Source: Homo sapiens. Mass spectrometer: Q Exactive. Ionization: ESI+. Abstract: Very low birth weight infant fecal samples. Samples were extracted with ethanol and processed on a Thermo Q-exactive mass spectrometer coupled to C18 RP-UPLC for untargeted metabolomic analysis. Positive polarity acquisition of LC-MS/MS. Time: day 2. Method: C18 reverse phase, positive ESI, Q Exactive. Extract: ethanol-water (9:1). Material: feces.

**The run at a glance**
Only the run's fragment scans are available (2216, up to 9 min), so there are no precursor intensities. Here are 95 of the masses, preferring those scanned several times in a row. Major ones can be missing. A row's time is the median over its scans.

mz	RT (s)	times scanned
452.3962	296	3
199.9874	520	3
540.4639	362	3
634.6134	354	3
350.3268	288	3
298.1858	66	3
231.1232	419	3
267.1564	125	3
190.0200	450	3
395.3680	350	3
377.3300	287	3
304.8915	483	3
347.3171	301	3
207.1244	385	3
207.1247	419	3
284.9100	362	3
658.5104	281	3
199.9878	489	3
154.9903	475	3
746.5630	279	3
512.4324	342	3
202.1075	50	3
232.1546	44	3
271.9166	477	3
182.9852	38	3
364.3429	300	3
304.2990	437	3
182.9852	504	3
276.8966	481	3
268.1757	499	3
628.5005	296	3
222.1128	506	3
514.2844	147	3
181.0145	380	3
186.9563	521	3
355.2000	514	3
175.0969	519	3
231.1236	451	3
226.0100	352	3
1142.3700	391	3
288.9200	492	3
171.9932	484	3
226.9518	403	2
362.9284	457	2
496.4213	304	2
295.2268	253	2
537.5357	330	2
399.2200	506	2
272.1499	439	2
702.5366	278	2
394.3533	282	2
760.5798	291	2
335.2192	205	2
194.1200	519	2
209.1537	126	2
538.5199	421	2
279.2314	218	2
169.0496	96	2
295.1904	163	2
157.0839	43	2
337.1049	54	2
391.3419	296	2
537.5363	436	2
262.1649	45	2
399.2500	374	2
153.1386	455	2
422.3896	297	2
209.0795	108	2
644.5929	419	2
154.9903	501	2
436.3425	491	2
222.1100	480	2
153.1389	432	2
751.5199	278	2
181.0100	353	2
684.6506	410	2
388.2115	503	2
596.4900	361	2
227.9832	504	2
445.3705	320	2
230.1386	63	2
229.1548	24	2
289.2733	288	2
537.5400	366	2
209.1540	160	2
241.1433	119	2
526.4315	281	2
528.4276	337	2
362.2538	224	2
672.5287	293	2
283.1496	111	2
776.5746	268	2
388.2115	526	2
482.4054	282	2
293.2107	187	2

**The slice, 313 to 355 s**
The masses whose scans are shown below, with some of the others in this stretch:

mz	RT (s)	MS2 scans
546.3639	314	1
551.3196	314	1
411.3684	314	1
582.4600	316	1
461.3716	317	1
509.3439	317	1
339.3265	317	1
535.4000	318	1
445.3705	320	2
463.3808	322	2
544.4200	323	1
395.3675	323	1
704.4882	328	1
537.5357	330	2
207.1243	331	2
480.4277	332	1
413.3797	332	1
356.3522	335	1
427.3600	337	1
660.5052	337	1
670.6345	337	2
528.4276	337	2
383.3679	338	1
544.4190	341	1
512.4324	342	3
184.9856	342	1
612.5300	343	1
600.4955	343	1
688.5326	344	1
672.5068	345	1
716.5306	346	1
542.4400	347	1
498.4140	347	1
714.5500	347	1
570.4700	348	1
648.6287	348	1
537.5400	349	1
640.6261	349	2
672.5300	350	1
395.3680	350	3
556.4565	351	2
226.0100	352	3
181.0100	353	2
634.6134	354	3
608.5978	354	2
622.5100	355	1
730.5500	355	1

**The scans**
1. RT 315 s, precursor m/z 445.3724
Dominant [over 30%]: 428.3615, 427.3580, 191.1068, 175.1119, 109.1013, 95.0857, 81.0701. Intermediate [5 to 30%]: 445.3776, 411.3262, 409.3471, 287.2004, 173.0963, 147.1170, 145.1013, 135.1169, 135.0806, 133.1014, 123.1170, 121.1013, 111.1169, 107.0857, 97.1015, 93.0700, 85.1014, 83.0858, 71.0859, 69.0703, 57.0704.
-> Fragments with one fitting formula: 147.1170 C11H15+, 145.1013 C11H13+, 135.1169 C10H15+, 133.1014 C10H13+, 123.1170 C9H15+, 121.1013 C9H13+, 111.1169 C8H15+, 109.1013 C8H13+, 107.0857 C8H11+, 97.1015 C7H13+, 95.0857 C7H11+, 93.0700 C7H9+, 85.1014 C6H13+, 83.0858 C6H11+, 81.0701 C6H9+, 71.0859 C5H11+, 69.0703 C5H9+, 57.0704 C4H9+. Formula: undetermined. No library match.

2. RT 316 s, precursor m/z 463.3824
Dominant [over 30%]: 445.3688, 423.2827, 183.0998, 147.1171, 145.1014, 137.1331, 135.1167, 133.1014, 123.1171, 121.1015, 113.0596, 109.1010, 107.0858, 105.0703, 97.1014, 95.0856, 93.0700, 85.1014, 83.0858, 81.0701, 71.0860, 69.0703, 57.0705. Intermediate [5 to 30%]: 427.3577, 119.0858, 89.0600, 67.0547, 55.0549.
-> Fragments with one fitting formula: 147.1171 C11H15+, 145.1014 C11H13+, 137.1331 C10H17+, 135.1167 C10H15+, 133.1014 C10H13+, 123.1171 C9H15+, 121.1015 C9H13+, 119.0858 C9H11+, 109.1010 C8H13+, 107.0858 C8H11+, 105.0703 C8H9+, 97.1014 C7H13+, 95.0856 C7H11+, 93.0700 C7H9+, 89.0600 C4H9O2+, 85.1014 C6H13+, 83.0858 C6H11+, 81.0701 C6H9+, 71.0860 C5H11+, 69.0703 C5H9+, 67.0547 C5H7+, 57.0705 C4H9+, 55.0549 C4H7+. Possible markers: 89.0600 (polyethylene glycol unit). Formula: undetermined. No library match.

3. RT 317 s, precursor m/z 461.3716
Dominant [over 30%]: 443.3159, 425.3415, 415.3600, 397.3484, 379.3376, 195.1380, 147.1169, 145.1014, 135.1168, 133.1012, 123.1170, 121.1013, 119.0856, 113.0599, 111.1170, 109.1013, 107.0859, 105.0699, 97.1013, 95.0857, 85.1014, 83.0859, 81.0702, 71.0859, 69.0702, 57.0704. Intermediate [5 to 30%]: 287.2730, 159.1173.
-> Fragments with one fitting formula: 159.1173 C12H15+, 147.1169 C11H15+, 145.1014 C11H13+, 135.1168 C10H15+, 133.1012 C10H13+, 123.1170 C9H15+, 121.1013 C9H13+, 119.0856 C9H11+, 111.1170 C8H15+, 109.1013 C8H13+, 107.0859 C8H11+, 105.0699 C8H9+, 97.1013 C7H13+, 95.0857 C7H11+, 85.1014 C6H13+, 83.0859 C6H11+, 81.0702 C6H9+, 71.0859 C5H11+, 69.0702 C5H9+, 57.0704 C4H9+. Formula: undetermined. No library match.

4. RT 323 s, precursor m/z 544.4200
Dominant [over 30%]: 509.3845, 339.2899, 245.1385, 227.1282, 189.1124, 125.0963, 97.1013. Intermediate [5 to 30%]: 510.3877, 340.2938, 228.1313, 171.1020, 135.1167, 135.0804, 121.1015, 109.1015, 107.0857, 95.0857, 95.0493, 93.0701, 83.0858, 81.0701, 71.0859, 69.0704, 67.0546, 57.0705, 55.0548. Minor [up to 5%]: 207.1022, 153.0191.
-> Ion formula probably C30H58NO7+.
Annotated peaks: 55.0548 C4H7+; 57.0705 C4H9+; 67.0546 C5H7+; 69.0704 C5H9+; 71.0859 C5H11+; 81.0701 C6H9+; 83.0858 C6H11+; 93.0701 C7H9+; 95.0493 C6H7O+; 95.0857 C7H11+; 97.1013 C7H13+; 107.0857 C8H11+; 109.1015 C8H13+; 121.1015 C9H13+; 125.0963 C8H13O+; 135.0804 C9H11O+; 135.1167 C10H15+; 153.0191 C7H5O4+; 171.1020 C9H15O3+; 189.1124 C9H17O4+; 207.1022 C12H15O3+; 227.1282 C12H19O4+; 245.1385 C12H21O5+; 339.2899 C21H39O3+; 509.3845 C30H53O6+ (loss of H2O + NH3)

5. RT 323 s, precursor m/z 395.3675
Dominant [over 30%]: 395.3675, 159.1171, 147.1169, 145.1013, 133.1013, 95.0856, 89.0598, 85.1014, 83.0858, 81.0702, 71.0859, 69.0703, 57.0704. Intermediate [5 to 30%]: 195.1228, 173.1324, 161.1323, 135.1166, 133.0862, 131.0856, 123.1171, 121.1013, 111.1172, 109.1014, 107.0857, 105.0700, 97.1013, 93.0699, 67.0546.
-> C29H47+; most likely C29H50O2 as [M+H-2H2O]+. No structure assigned. Likely class: Steroids and steroid derivatives.
Annotated peaks: 57.0704 C4H9+; 67.0546 C5H7+; 69.0703 C5H9+; 71.0859 C5H11+; 81.0702 C6H9+; 83.0858 C6H11+; 85.1014 C6H13+; 93.0699 C7H9+; 95.0856 C7H11+; 97.1013 C7H13+; 105.0700 C8H9+; 107.0857 C8H11+; 109.1014 C8H13+; 111.1172 C8H15+; 121.1013 C9H13+; 123.1171 C9H15+; 131.0856 C10H11+; 133.1013 C10H13+; 135.1166 C10H15+; 145.1013 C11H13+; 147.1169 C11H15+; 159.1171 C12H15+; 161.1323 C12H17+; 173.1324 C13H17+; 395.3675 C29H47+ precursor

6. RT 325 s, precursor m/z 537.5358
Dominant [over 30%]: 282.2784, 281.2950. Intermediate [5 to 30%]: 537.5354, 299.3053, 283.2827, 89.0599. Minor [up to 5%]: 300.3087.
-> [M+H]+ of C34H68N2O2; a weak lead is N-[2-(hexadecanoylamino)ethyl]hexadecanamide, CCCCCCCCCCCCCCCC(=O)NCCNC(=O)CCCCCCCCCCCCCCC or something close to it. Likely class: Fatty Acyls.
Annotated peaks: 281.2950 C18H37N2+; 282.2784 C18H36NO+; 299.3053 C18H39N2O+; 537.5354 C34H69N2O2+ precursor

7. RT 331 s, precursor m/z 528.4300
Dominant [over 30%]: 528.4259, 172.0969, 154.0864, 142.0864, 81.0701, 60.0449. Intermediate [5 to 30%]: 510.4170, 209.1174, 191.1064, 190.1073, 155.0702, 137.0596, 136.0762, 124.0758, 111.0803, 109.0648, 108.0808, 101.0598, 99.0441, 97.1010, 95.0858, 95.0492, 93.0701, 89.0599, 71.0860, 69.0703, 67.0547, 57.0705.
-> Fragments with one fitting formula: 136.0762 C8H10NO+, 108.0808 C7H10N+, 97.1010 C7H13+, 95.0858 C7H11+, 93.0701 C7H9+, 89.0599 C4H9O2+, 81.0701 C6H9+, 71.0860 C5H11+, 69.0703 C5H9+, 67.0547 C5H7+, 60.0449 C2H6NO+, 57.0705 C4H9+. Possible markers: 136.0762 (tyrosine immonium). Tentative formulas, best first: C29H59N3O3P+ 0.12. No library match.

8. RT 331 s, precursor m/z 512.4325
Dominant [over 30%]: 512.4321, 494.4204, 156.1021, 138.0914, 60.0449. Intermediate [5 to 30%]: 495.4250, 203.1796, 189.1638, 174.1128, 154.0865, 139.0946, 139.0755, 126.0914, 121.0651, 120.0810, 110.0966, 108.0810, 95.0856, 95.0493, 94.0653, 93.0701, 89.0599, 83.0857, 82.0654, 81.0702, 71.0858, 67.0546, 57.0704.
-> Ion formula probably C30H58NO5+. A better scan would help confirm this.
Annotated peaks: 57.0704 C4H9+; 67.0546 C5H7+; 71.0858 C5H11+; 81.0702 C6H9+; 83.0857 C6H11+; 93.0701 C7H9+; 95.0493 C6H7O+; 95.0856 C7H11+; 121.0651 C8H9O+; 139.0755 C8H11O2+; 154.0865 C8H12NO2+; 156.1021 C8H14NO2+; 174.1128 C8H16NO3+; 189.1638 C14H21+; 203.1796 C15H23+; 494.4204 C30H56NO4+ (loss of H2O); 512.4321 C30H58NO5+ precursor

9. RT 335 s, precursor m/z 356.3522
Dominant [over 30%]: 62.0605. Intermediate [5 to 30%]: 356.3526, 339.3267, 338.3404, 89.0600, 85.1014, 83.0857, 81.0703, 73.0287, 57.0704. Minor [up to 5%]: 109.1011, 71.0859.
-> Fragments are those of a N-acylethanolamine. Mass fits NAE 20:0, C22H45NO2, as [M+H]+.
Annotated peaks: 57.0704 C4H9+; 62.0605 C2H8NO+; 71.0859 C5H11+; 73.0287 C3H5O2+; 81.0703 C6H9+; 83.0857 C6H11+; 85.1014 C6H13+; 109.1011 C8H13+; 338.3404 C22H44NO+ (loss of H2O); 339.3267 C22H43O2+ (loss of NH3); 356.3526 C22H46NO2+ precursor

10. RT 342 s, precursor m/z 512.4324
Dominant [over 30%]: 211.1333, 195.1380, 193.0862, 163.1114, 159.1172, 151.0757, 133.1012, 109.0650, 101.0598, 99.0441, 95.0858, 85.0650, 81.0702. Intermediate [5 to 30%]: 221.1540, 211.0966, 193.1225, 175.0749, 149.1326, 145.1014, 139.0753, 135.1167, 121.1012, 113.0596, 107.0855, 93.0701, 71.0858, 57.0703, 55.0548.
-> C30H58NO5+; most likely C30H54O5 as [M+NH4]+. No structure assigned. A better scan would help confirm this.
Annotated peaks: 55.0548 C4H7+; 57.0703 C4H9+; 71.0858 C5H11+; 81.0702 C6H9+; 85.0650 C5H9O+; 93.0701 C7H9+; 95.0858 C7H11+; 99.0441 C5H7O2+; 101.0598 C5H9O2+; 107.0855 C8H11+; 109.0650 C7H9O+; 113.0596 C6H9O2+; 121.1012 C9H13+; 133.1012 C10H13+; 135.1167 C10H15+; 139.0753 C8H11O2+; 145.1014 C11H13+; 149.1326 C11H17+; 151.0757 C9H11O2+; 159.1172 C12H15+; 163.1114 C11H15O+; 175.0749 C11H11O2+; 193.0862 C11H13O3+; 193.1225 C12H17O2+; 195.1380 C12H19O2+; 211.0966 C11H15O4+; 211.1333 C12H19O3+; 221.1540 C14H21O2+

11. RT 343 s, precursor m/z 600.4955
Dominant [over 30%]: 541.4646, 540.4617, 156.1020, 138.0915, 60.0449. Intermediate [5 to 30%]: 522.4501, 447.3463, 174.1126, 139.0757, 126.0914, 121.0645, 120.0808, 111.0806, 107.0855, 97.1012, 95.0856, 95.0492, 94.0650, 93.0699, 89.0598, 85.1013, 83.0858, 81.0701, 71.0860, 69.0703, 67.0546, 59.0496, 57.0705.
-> Mass differences fit C6H6 to 522.4501. Fragments with one fitting formula: 120.0808 C8H10N+, 107.0855 C8H11+, 97.1012 C7H13+, 95.0856 C7H11+, 94.0650 C6H8N+, 93.0699 C7H9+, 89.0598 C4H9O2+, 85.1013 C6H13+, 83.0858 C6H11+, 81.0701 C6H9+, 71.0860 C5H11+, 69.0703 C5H9+, 67.0546 C5H7+, 60.0449 C2H6NO+, 59.0496 C3H7O+, 57.0705 C4H9+. Possible markers: 89.0598 (polyethylene glycol unit). Formula: undetermined. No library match.

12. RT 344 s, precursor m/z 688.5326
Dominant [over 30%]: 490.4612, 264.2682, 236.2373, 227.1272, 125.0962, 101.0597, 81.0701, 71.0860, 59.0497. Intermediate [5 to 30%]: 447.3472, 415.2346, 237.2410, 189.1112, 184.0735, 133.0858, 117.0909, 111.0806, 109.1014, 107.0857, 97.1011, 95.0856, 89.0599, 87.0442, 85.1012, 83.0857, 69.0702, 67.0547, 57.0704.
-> Ion formula probably C38H74NO9+. A better scan would help confirm this.
Annotated peaks: 57.0704 C4H9+; 59.0497 C3H7O+; 67.0547 C5H7+; 69.0702 C5H9+; 71.0860 C5H11+; 81.0701 C6H9+; 83.0857 C6H11+; 85.1012 C6H13+; 87.0442 C4H7O2+; 95.0856 C7H11+; 97.1011 C7H13+; 101.0597 C5H9O2+; 107.0857 C8H11+; 109.1014 C8H13+; 111.0806 C7H11O+; 117.0909 C6H13O2+; 125.0962 C8H13O+; 189.1112 C9H17O4+; 227.1272 C12H19O4+; 236.2373 C16H30N+; 264.2682 C18H34N+; 490.4612 C32H60NO2+

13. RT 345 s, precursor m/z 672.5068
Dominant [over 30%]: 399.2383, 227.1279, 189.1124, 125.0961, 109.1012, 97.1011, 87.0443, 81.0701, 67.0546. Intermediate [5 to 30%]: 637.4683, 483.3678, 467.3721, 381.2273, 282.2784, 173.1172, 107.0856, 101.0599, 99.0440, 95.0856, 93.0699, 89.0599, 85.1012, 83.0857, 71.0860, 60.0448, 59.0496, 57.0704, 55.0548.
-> The ion is C37H70NO9+. Likely class: Glycerolipids.
Annotated peaks: 55.0548 C4H7+; 57.0704 C4H9+; 59.0496 C3H7O+; 67.0546 C5H7+; 71.0860 C5H11+; 81.0701 C6H9+; 83.0857 C6H11+; 85.1012 C6H13+; 87.0443 C4H7O2+; 93.0699 C7H9+; 95.0856 C7H11+; 97.1011 C7H13+; 99.0440 C5H7O2+; 101.0599 C5H9O2+; 107.0856 C8H11+; 109.1012 C8H13+; 125.0961 C8H13O+; 173.1172 C9H17O3+; 189.1124 C9H17O4+; 227.1279 C12H19O4+; 282.2784 C18H36NO+; 399.2383 C21H35O7+; 467.3721 C28H51O5+; 483.3678 C28H51O6+; 637.4683 C37H65O8+ (loss of H2O + NH3)

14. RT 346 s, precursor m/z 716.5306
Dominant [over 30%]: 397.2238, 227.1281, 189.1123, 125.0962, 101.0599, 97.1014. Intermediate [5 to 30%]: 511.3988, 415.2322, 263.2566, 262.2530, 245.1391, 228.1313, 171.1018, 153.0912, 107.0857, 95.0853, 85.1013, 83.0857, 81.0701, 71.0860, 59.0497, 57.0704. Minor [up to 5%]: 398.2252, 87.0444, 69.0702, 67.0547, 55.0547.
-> The ion is C39H74NO10+. Likely class: Glycerolipids.
Annotated peaks: 55.0547 C4H7+; 57.0704 C4H9+; 59.0497 C3H7O+; 67.0547 C5H7+; 69.0702 C5H9+; 71.0860 C5H11+; 81.0701 C6H9+; 83.0857 C6H11+; 85.1013 C6H13+; 87.0444 C4H7O2+; 95.0853 C7H11+; 97.1014 C7H13+; 101.0599 C5H9O2+; 107.0857 C8H11+; 125.0962 C8H13O+; 153.0912 C9H13O2+; 171.1018 C9H15O3+; 189.1123 C9H17O4+; 227.1281 C12H19O4+; 245.1391 C12H21O5+; 262.2530 C18H32N+; 415.2322 C21H35O8+; 511.3988 C30H55O6+

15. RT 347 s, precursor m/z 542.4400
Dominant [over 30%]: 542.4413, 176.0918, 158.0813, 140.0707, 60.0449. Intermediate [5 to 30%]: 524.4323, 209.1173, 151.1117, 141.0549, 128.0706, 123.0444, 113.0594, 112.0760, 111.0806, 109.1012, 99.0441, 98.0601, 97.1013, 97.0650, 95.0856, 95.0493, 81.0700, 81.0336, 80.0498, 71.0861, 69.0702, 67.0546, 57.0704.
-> Ion formula probably C31H60NO6+. A better scan would help confirm this.
Annotated peaks: 57.0704 C4H9+; 67.0546 C5H7+; 69.0702 C5H9+; 71.0861 C5H11+; 81.0336 C5H5O+; 81.0700 C6H9+; 95.0493 C6H7O+; 95.0856 C7H11+; 97.0650 C6H9O+; 97.1013 C7H13+; 99.0441 C5H7O2+; 109.1012 C8H13+; 111.0806 C7H11O+; 113.0594 C6H9O2+; 123.0444 C7H7O2+; 141.0549 C7H9O3+; 151.1117 C10H15O+; 158.0813 C7H12NO3+; 176.0918 C7H14NO4+; 209.1173 C12H17O3+; 524.4323 C31H58NO5+ (loss of H2O); 542.4413 C31H60NO6+ precursor

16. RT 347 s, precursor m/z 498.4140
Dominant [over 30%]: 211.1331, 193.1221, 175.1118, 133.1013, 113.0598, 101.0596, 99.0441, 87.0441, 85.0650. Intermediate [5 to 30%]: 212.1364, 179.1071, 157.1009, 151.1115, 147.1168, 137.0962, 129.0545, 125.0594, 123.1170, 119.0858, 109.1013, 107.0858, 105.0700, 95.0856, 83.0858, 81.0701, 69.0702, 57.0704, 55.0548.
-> Tentative formulas, best first: C29H56NO5+ 0.82. If C29H56NO5+: peaks explained: 211.1331 C12H19O3+, 193.1221 C12H17O2+, 179.1071 C11H15O2+, 175.1118 C12H15O+, 157.1009 C12H13+, 151.1115 C10H15O+, 147.1168 C11H15+, 137.0962 C9H13O+, 133.1013 C10H13+, 129.0545 C6H9O3+, 125.0594 C7H9O2+, 123.1170 C9H15+, 119.0858 C9H11+, 113.0598 C6H9O2+, 109.1013 C8H13+, 107.0858 C8H11+, 105.0700 C8H9+, 101.0596 C5H9O2+, 99.0441 C5H7O2+, 95.0856 C7H11+, 87.0441 C4H7O2+, 85.0650 C5H9O+, 83.0858 C6H11+, 81.0701 C6H9+, 69.0702 C5H9+, 57.0704 C4H9+, 55.0548 C4H7+. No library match.

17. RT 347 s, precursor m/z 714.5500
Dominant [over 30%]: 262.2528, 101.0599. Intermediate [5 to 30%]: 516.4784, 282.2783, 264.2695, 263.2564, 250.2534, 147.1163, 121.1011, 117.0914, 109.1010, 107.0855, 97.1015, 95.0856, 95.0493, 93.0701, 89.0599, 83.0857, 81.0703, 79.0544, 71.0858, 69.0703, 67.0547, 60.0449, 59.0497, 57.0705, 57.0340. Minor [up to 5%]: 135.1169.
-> A weak lead: HexCer 34:2;O3, C40H75NO9, [M+H]+.
Annotated peaks: 57.0340 C3H5O+; 57.0705 C4H9+; 59.0497 C3H7O+; 60.0449 C2H6NO+; 67.0547 C5H7+; 69.0703 C5H9+; 71.0858 C5H11+; 79.0544 C6H7+; 81.0703 C6H9+; 83.0857 C6H11+; 93.0701 C7H9+; 95.0493 C6H7O+; 95.0856 C7H11+; 97.1015 C7H13+; 101.0599 C5H9O2+; 107.0855 C8H11+; 109.1010 C8H13+; 117.0914 C6H13O2+; 121.1011 C9H13+; 135.1169 C10H15+; 147.1163 C11H15+; 250.2534 C17H32N+; 262.2528 C18H32N+; 264.2695 C18H34N+; 282.2783 C18H36NO+; 516.4784 C34H62NO2+

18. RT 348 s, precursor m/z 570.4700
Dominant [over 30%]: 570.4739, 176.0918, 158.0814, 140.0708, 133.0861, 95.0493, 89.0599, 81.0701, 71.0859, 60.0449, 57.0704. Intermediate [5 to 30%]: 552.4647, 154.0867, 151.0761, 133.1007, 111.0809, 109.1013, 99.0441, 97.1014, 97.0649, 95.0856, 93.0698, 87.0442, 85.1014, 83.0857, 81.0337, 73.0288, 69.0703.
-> Ion formula probably C33H64NO6+. Likely class: Glycerolipids. A better scan would help confirm this.
Annotated peaks: 57.0704 C4H9+; 69.0703 C5H9+; 71.0859 C5H11+; 73.0288 C3H5O2+; 81.0337 C5H5O+; 81.0701 C6H9+; 83.0857 C6H11+; 85.1014 C6H13+; 87.0442 C4H7O2+; 93.0698 C7H9+; 95.0493 C6H7O+; 95.0856 C7H11+; 97.0649 C6H9O+; 97.1014 C7H13+; 99.0441 C5H7O2+; 109.1013 C8H13+; 111.0809 C7H11O+; 133.1007 C10H13+; 151.0761 C9H11O2+; 154.0867 C8H12NO2+; 158.0814 C7H12NO3+; 176.0918 C7H14NO4+; 552.4647 C33H62NO5+ (loss of H2O); 570.4739 C33H64NO6+ precursor

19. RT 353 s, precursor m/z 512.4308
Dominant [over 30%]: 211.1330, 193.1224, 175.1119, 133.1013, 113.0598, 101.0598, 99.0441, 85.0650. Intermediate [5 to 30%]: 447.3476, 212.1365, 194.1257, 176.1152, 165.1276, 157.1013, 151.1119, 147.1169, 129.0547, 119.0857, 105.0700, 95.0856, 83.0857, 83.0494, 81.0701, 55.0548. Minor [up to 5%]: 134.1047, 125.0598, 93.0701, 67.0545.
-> C30H58NO5+; most likely C30H54O5 as [M+NH4]+. No structure assigned.
Annotated peaks: 55.0548 C4H7+; 67.0545 C5H7+; 81.0701 C6H9+; 83.0494 C5H7O+; 83.0857 C6H11+; 85.0650 C5H9O+; 93.0701 C7H9+; 95.0856 C7H11+; 99.0441 C5H7O2+; 101.0598 C5H9O2+; 105.0700 C8H9+; 113.0598 C6H9O2+; 119.0857 C9H11+; 125.0598 C7H9O2+; 129.0547 C6H9O3+; 133.1013 C10H13+; 147.1169 C11H15+; 151.1119 C10H15O+; 157.1013 C12H13+; 165.1276 C11H17O+; 175.1119 C12H15O+; 193.1224 C12H17O2+; 211.1330 C12H19O3+

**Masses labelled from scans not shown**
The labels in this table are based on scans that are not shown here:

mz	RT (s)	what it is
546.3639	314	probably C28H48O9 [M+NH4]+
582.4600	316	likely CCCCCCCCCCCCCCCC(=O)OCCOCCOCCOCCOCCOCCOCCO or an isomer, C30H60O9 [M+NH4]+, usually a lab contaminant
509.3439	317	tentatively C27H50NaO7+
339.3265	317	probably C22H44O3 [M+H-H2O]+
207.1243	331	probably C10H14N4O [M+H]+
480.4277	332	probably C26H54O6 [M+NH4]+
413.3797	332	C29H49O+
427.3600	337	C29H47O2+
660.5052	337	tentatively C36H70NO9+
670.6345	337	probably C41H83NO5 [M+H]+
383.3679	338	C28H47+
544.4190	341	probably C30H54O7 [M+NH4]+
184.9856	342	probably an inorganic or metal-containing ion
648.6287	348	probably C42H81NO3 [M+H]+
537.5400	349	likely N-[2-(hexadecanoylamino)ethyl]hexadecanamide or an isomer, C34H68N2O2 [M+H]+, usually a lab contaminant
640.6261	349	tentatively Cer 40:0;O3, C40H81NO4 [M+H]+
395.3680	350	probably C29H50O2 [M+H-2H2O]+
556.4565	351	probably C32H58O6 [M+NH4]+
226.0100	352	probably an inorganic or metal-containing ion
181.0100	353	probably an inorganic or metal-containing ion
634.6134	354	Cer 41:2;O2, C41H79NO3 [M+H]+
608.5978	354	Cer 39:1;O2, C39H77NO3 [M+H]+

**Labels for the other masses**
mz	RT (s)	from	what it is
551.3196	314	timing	probably [M+Na]+ of the molecule that gives 546.3639 (C28H48O9)
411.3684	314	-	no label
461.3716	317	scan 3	no label
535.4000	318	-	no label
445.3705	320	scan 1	no label
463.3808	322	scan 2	no label
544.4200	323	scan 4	tentatively C30H58NO7+
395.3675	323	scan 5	probably C29H50O2 [M+H-2H2O]+
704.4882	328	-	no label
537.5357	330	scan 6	tentatively N-[2-(hexadecanoylamino)ethyl]hexadecanamide or an isomer, C34H68N2O2 [M+H]+, usually a lab contaminant
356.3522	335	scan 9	NAE 20:0, C22H45NO2 [M+H]+
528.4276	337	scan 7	no label
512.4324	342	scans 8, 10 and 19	probably C30H54O5 [M+NH4]+
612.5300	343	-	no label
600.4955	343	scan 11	no label
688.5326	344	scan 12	tentatively C38H74NO9+
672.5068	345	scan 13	C37H70NO9+
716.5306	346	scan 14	C39H74NO10+
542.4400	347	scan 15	tentatively C31H60NO6+
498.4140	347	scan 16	no label
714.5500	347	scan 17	tentatively HexCer 34:2;O3, C40H75NO9 [M+H]+
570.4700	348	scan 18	tentatively C33H64NO6+
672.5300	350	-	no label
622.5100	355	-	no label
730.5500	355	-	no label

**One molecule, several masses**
- At 314 s, 2 masses probably come from one molecule, C28H48O9: 546.3639 [M+NH4]+ and 551.3196 [M+Na]+.